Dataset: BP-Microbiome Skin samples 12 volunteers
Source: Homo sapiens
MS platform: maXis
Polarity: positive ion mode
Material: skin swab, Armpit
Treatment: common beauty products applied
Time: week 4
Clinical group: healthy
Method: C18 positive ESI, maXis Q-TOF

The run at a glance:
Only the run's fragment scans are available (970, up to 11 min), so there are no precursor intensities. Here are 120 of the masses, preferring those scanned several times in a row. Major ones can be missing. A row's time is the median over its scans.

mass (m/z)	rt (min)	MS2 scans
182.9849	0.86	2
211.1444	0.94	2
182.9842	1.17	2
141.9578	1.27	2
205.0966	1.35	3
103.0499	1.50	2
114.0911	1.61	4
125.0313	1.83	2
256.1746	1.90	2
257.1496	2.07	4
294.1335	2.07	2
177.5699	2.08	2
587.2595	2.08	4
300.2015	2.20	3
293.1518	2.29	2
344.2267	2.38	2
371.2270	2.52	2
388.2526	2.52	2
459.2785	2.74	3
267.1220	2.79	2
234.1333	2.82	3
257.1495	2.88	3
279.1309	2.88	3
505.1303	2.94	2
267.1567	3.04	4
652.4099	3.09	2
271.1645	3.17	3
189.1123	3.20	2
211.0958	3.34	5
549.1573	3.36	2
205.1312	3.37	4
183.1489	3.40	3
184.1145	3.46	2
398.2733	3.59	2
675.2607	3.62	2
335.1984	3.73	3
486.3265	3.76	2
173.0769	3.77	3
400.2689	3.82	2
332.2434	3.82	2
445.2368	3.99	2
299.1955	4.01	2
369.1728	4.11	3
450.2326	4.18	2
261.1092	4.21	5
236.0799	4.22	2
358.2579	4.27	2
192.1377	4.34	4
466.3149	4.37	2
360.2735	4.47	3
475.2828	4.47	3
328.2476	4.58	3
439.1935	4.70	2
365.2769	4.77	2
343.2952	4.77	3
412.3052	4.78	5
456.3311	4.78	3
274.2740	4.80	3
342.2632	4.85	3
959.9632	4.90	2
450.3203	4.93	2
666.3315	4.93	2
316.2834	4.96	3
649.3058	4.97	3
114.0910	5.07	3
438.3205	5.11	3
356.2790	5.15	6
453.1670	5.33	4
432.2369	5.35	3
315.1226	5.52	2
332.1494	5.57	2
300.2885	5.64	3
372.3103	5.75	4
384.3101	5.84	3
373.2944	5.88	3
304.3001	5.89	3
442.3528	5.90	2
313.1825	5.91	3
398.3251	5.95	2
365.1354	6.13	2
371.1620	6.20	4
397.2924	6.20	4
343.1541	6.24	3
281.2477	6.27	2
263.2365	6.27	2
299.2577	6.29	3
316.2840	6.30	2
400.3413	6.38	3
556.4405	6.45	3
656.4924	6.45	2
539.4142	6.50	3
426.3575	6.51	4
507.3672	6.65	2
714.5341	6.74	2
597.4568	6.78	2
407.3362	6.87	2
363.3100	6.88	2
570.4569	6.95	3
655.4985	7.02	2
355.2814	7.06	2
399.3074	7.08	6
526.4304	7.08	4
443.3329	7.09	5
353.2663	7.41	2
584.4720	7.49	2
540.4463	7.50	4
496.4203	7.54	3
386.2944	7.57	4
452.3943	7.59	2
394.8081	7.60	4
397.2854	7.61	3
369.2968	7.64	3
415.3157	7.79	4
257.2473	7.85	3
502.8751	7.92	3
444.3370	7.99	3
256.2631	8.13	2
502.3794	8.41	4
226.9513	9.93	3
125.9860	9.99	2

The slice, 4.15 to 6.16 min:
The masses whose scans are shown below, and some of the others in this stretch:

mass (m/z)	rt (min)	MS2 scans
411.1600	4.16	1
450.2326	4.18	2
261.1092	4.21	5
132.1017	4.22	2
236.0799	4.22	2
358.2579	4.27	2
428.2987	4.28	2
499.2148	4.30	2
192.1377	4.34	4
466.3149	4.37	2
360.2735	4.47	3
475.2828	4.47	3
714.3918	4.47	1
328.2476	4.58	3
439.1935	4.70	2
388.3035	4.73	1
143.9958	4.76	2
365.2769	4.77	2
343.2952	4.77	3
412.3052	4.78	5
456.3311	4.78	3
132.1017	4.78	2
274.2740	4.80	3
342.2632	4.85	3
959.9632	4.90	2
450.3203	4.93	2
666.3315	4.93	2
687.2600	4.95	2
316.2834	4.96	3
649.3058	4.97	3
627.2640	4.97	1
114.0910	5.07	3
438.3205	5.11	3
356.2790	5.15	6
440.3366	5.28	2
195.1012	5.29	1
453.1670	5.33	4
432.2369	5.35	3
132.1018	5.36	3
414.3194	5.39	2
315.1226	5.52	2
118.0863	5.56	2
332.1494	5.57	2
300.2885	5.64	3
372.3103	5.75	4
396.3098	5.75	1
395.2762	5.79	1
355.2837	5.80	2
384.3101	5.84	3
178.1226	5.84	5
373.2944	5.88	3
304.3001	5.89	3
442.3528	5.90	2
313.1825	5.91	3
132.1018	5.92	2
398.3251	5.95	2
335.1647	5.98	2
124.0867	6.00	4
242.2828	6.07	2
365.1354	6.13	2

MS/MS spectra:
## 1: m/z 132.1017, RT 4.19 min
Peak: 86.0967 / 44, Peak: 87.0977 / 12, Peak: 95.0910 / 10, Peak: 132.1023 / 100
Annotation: Likely formula C6H13NO2 ([M+H]+, ion C6H14NO2+). Likely class: Carboxylic acids and derivatives.
Candidates for C6H13NO2 [M+H]+, with the chance of each:
- Isoleucine, CCC(C)C(N)C(=O)O (0.26)
- Leucine, CC(C)CC(N)C(=O)O (0.04)
- none of these (0.70)
Assigned peaks:
- 132.1023 = precursor
- 86.0967 = C5H12N+ (loss of CH2O2)

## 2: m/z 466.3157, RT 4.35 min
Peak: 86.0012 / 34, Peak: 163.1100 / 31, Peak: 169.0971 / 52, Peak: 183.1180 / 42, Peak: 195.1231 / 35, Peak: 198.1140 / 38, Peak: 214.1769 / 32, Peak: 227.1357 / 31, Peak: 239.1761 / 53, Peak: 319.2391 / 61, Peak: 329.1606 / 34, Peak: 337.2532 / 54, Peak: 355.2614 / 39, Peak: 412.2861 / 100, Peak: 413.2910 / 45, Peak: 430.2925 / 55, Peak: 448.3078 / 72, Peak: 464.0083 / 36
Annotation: Composition C26H44NO6+; not identified further. Likely class: Steroids and steroid derivatives.
Assigned peaks:
- 448.3078 = C26H42NO5+ (loss of H2O)
- 430.2925 = C26H40NO4+ (loss of 2 H2O)
- 412.2861 = C26H38NO3+ (loss of 3 H2O)
- 355.2614 = C24H35O2+
- 337.2532 = C24H33O+
- 319.2391 = C24H31+
- 198.1140 = C10H16NO3+
- 195.1231 = C8H19O5+
- 183.1180 = C14H15+

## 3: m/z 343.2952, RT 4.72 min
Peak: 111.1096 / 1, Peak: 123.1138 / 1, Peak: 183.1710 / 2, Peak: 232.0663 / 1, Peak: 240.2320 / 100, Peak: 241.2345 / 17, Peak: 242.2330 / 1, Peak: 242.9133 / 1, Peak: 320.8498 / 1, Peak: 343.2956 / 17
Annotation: Composition C19H39N2O3+; not identified further. Likely class: Carboxylic acids and derivatives.
Assigned peaks:
- 343.2956 = precursor
- 240.2320 = C15H30NO+

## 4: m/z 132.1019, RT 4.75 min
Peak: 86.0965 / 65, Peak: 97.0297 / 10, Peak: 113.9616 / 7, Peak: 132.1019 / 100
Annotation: Likely formula C6H13NO2 ([M+H]+, ion C6H14NO2+). Likely class: Carboxylic acids and derivatives.
Candidates for C6H13NO2 [M+H]+, with the chance of each:
- Isoleucine, CCC(C)C(N)C(=O)O (0.26)
- Leucine, CC(C)CC(N)C(=O)O (0.05)
- none of these (0.69)
Assigned peaks:
- 132.1019 = precursor
- 86.0965 = C5H12N+ (loss of CH2O2)

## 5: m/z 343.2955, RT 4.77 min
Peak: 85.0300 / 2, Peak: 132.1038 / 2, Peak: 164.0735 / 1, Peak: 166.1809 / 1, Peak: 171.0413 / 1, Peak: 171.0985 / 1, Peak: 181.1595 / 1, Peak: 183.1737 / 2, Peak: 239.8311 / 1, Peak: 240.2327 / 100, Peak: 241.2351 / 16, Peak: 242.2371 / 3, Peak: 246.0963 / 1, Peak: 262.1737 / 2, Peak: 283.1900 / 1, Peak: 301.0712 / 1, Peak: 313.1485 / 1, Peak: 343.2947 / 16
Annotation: Composition C19H39N2O3+; not identified further.
Assigned peaks:
- 343.2947 = precursor
- 240.2327 = C15H30NO+

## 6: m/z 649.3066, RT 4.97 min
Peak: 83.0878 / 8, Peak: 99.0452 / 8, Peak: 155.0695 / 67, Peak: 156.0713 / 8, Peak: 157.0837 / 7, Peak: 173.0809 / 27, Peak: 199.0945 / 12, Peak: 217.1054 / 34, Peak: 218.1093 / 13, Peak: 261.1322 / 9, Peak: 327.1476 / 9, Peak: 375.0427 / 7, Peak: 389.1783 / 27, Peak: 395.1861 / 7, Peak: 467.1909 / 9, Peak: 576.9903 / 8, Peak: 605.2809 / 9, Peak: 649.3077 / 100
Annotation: Composition C30H49O15+; not identified further. Another ion of the same compound would help confirm this.
Assigned peaks:
- 649.3077 = precursor
- 605.2809 = C28H45O14+ (loss of C2H4O)
- 389.1783 = C18H29O9+
- 375.0427 = C10H15O15+
- 261.1322 = C12H21O6+
- 217.1054 = C10H17O5+
- 199.0945 = C10H15O4+
- 173.0809 = C8H13O4+
- 155.0695 = C8H11O3+
- 99.0452 = C5H7O2+

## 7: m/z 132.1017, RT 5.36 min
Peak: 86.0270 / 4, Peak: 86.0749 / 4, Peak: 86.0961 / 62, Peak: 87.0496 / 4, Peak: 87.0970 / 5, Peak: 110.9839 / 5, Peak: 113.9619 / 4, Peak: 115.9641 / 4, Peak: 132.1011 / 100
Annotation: Likely formula C6H13NO2 ([M+H]+, ion C6H14NO2+). Likely class: Carboxylic acids and derivatives.
Candidates for C6H13NO2 [M+H]+, with the chance of each:
- Leucine, CC(C)CC(N)C(=O)O (0.25)
- Isoleucine, CCC(C)C(N)C(=O)O (0.07)
- none of these (0.68)
Assigned peaks:
- 132.1011 = precursor
- 86.0961 = C5H12N+ (loss of CH2O2)

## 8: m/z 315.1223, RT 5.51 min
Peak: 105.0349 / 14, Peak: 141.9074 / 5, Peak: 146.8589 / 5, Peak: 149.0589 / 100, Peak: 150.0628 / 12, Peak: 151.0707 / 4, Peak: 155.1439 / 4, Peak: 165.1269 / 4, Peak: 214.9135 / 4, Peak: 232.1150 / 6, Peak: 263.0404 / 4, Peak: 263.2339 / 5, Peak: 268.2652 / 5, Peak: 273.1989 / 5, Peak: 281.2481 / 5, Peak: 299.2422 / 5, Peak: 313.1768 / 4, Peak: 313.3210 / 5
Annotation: [M+H]+ of C18H18O5, probably Diethylene glycol dibenzoate, O=C(OCCOCCOC(=O)c1ccccc1)c1ccccc1. This scan alone may not settle the call.
Candidates for C18H18O5 [M+H]+, with the chance of each:
- Diethylene glycol dibenzoate, O=C(OCCOCCOC(=O)c1ccccc1)c1ccccc1 (0.85)
- none of these (0.15)
Assigned peaks:
- 149.0589 = C9H9O2+

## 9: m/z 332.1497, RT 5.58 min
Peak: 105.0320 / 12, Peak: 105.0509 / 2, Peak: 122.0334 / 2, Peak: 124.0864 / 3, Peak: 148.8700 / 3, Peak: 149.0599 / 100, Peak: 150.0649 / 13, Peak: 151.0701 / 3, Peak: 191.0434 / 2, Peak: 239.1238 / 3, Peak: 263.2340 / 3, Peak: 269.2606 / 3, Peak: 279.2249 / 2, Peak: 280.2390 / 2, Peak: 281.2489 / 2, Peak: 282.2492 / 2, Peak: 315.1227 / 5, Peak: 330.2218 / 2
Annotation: Comes out with scan 8, and together they fit one molecule, C18H18O5, as [M+H]+ there and [M+NH4]+ here. [M+NH4]+ of C18H18O5, probably Diethylene glycol dibenzoate, O=C(OCCOCCOC(=O)c1ccccc1)c1ccccc1. This scan alone may not settle the call.
Candidates for C18H18O5 [M+NH4]+, with the chance of each:
- Diethylene glycol dibenzoate, O=C(OCCOCCOC(=O)c1ccccc1)c1ccccc1 (0.73)
- none of these (0.27)
Assigned peaks:
- 315.1227 = C18H19O5+ (loss of NH3)
- 149.0599 = C9H9O2+
- 105.0320 = C7H5O+ benzoyl

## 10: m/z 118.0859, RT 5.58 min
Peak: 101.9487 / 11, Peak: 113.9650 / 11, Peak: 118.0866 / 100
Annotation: Ion formula probably C5H12NO2+. This scan alone may not settle the call.

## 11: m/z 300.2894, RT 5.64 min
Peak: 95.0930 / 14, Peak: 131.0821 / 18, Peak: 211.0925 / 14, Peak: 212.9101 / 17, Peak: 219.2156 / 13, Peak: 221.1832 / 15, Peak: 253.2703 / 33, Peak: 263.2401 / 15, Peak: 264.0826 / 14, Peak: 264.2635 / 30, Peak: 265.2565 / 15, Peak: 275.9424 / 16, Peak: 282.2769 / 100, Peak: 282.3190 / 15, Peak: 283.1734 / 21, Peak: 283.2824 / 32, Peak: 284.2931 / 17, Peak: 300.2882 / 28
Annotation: Composition C18H38NO2+; not identified further. Much of the strong signal is not assigned to this ion.

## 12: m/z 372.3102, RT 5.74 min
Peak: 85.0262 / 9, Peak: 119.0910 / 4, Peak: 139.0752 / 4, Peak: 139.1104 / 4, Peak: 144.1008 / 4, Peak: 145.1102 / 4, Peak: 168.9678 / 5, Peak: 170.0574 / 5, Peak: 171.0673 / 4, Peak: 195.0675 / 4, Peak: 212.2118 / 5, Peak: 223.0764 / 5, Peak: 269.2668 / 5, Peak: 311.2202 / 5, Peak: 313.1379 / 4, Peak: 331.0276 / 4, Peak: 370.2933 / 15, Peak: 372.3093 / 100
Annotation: Ion formula probably C21H42NO4+. This scan alone may not settle the call.

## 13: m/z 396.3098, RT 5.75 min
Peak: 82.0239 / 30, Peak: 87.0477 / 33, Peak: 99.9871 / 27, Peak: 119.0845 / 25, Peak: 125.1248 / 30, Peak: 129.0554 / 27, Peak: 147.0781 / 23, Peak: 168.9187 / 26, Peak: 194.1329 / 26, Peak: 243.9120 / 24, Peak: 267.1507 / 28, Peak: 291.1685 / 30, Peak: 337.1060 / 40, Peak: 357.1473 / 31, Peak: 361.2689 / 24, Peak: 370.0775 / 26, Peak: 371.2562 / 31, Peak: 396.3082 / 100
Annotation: Ion formula probably C23H42NO4+. This scan alone may not settle the call. Much of the strong signal is not assigned to this ion.

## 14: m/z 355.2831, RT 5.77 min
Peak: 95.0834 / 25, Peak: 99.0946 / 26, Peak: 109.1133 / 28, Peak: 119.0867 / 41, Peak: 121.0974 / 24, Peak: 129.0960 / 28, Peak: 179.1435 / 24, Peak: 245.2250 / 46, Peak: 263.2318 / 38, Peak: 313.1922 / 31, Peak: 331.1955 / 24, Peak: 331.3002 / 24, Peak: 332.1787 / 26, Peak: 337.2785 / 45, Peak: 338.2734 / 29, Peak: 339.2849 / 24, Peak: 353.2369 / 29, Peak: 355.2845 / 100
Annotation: Tentatively the lipid MG 18:2 (C21H38O4, [M+H]+). Much of the strong signal is not assigned to this ion.

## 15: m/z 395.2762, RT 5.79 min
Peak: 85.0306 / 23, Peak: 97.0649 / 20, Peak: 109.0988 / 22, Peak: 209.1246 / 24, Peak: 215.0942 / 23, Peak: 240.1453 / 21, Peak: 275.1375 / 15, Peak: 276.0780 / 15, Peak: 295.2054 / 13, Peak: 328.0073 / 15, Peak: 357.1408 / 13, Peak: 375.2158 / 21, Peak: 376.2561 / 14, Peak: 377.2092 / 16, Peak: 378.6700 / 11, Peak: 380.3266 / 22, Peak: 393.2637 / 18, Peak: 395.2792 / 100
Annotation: Ion formula probably C21H40NaO5+. Another ion of the same compound would help confirm this.

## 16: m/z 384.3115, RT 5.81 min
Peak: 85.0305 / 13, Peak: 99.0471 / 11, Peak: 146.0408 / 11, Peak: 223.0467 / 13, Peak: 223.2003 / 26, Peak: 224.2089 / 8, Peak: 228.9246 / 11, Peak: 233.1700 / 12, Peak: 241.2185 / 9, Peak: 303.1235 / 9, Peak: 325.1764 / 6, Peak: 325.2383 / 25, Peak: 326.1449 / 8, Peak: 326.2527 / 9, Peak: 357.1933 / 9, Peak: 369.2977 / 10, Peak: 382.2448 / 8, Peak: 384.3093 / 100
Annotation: Composition C22H42NO4+; not identified further. This scan alone may not settle the call.

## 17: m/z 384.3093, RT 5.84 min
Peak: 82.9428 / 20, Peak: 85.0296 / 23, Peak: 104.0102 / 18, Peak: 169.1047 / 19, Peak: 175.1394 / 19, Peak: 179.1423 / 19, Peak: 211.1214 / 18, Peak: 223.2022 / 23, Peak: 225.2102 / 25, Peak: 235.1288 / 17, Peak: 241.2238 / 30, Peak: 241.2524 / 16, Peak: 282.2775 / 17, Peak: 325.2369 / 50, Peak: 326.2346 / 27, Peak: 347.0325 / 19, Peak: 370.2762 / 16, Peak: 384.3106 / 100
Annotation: Lipid: CAR 15:1 (C22H41NO4, [M+H]+). Double-bond position and branching are not determined.
Assigned peaks:
- 384.3106 = precursor
- 326.2346 = C18H32NO4+ (loss of C4H10)
- 325.2369 = C19H33O4+ (loss of C3H9N)
- 282.2775 = C18H36NO+
- 241.2524 = C16H33O+
- 179.1423 = C12H19O+
- 85.0296 = C4H5O2+

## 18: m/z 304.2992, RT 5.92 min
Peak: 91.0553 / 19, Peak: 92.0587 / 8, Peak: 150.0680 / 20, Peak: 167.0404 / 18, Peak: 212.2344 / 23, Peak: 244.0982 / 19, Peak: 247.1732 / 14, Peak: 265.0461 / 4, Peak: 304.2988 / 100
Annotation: Ion formula probably C21H38N+.

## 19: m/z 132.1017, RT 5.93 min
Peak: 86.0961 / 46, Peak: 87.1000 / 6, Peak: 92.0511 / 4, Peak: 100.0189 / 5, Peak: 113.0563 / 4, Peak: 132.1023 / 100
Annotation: Likely formula C6H13NO2 ([M+H]+, ion C6H14NO2+). Likely class: Carboxylic acids and derivatives.
Candidates for C6H13NO2 [M+H]+, with the chance of each:
- Leucine, CC(C)CC(N)C(=O)O (0.26)
- Isoleucine, CCC(C)C(N)C(=O)O (0.04)
- none of these (0.70)
Assigned peaks:
- 132.1023 = precursor
- 86.0961 = C5H12N+ (loss of CH2O2)

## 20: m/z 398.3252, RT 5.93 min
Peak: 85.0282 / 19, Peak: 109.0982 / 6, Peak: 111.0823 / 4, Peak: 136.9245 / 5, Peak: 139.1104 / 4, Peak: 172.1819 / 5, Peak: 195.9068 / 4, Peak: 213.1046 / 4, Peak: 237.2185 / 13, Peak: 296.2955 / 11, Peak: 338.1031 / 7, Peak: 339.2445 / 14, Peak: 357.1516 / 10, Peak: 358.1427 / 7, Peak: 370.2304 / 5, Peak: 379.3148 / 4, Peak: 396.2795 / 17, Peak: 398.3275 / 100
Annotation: Ion formula probably C23H44NO4+. This scan alone may not settle the call.

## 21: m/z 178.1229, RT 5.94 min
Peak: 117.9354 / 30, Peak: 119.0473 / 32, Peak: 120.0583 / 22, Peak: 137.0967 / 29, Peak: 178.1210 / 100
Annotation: Composition C11H16NO+; not identified further. This scan alone may not settle the call.

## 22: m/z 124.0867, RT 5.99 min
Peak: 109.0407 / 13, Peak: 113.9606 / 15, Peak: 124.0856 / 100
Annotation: Composition C6H10N3+; not identified further. This scan alone may not settle the call.

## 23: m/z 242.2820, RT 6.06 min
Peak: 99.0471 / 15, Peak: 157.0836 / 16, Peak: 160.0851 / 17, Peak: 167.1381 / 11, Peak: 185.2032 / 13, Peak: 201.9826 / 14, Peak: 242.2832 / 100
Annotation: Ion formula probably C16H36N+. This scan alone may not settle the call.

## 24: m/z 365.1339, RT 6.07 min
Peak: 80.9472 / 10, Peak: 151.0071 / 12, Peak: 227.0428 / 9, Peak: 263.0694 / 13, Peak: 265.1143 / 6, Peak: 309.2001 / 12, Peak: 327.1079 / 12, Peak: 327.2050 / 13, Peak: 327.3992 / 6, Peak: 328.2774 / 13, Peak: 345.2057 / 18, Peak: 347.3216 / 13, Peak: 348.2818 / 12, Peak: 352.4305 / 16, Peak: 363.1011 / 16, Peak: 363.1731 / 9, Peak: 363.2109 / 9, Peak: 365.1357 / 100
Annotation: Ion formula probably C20H22NaO5+. Another ion of the same compound would help confirm this. Much of the strong signal is not assigned to this ion.

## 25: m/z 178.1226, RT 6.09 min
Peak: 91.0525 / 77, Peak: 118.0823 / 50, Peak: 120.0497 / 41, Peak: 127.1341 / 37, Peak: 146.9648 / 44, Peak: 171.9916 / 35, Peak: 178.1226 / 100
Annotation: Ion formula probably C11H16NO+.

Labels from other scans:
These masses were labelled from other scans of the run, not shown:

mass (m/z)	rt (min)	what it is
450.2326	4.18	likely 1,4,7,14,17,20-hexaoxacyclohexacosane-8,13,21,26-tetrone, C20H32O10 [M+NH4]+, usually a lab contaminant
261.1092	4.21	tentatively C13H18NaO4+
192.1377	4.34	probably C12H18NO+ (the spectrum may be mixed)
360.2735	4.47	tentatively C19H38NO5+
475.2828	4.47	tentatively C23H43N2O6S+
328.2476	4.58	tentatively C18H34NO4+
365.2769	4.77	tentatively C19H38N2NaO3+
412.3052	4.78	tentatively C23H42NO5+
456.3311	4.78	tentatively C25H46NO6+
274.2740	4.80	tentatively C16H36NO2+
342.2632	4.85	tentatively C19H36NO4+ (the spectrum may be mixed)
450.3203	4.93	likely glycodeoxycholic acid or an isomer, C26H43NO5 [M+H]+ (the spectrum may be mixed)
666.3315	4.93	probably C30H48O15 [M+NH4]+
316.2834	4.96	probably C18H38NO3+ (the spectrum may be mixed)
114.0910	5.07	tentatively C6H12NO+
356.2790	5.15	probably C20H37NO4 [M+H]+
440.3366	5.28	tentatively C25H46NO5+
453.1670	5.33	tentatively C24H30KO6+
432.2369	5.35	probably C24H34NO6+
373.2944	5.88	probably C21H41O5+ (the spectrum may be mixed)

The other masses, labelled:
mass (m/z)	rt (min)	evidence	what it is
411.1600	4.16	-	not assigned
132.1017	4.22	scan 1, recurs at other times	probably C6H13NO2 [M+H]+ (perhaps background, or a peak's tail)
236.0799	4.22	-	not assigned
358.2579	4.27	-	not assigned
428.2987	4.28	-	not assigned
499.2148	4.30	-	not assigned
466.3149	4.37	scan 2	C26H44NO6+
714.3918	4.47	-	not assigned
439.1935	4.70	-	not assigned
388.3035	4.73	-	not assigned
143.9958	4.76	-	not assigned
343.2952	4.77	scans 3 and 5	C19H39N2O3+
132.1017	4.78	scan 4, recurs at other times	probably C6H13NO2 [M+H]+ (perhaps background, or a peak's tail)
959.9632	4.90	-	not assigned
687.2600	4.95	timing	probably [M+K]+ of the molecule that gives 666.3315 (C30H48O15)
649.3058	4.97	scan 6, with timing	probably [M+H]+ of the molecule that gives 666.3315 (C30H48O15)
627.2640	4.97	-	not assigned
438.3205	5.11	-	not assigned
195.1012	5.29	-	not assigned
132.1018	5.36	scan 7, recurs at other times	probably C6H13NO2 [M+H]+ (perhaps background, or a peak's tail)
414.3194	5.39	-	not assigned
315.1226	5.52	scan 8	likely Diethylene glycol dibenzoate, C18H18O5 [M+H]+, usually a lab contaminant
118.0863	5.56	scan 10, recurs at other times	tentatively C5H12NO2+ (perhaps background, or a peak's tail)
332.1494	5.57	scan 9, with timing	probably [M+NH4]+ of the molecule that gives 315.1226 (likely Diethylene glycol dibenzoate), usually a lab contaminant
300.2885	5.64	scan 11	probably C18H38NO2+ (the spectrum may be mixed)
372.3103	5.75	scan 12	tentatively C21H42NO4+
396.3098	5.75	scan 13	tentatively C23H42NO4+ (the spectrum may be mixed)
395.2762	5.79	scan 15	tentatively C21H40NaO5+
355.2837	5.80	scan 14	tentatively MG 18:2, C21H38O4 [M+H]+ (the spectrum may be mixed)
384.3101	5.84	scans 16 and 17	CAR 15:1, C22H41NO4 [M+H]+
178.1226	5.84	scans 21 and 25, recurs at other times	probably C11H16NO+ (perhaps background, or a peak's tail)
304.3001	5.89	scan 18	tentatively C21H38N+
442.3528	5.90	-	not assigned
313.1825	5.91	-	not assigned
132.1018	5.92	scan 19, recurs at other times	probably C6H13NO2 [M+H]+ (perhaps background, or a peak's tail)
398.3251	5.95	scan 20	tentatively C23H44NO4+
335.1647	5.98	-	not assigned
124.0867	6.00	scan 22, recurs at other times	probably C6H10N3+ (perhaps background, or a peak's tail)
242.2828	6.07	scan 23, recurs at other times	tentatively C16H36N+ (perhaps background, or a peak's tail)
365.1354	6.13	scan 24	tentatively C20H22NaO5+ (the spectrum may be mixed)

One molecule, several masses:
- At 4.93 min, 3 masses probably come from one molecule, C30H48O15: 666.3315 [M+NH4]+, 649.3058 [M+H]+ and 687.2600 [M+K]+.
- At 5.52 min, 2 masses probably come from one molecule, likely Diethylene glycol dibenzoate (C18H18O5), usually a lab contaminant: 315.1226 [M+H]+ and 332.1494 [M+NH4]+.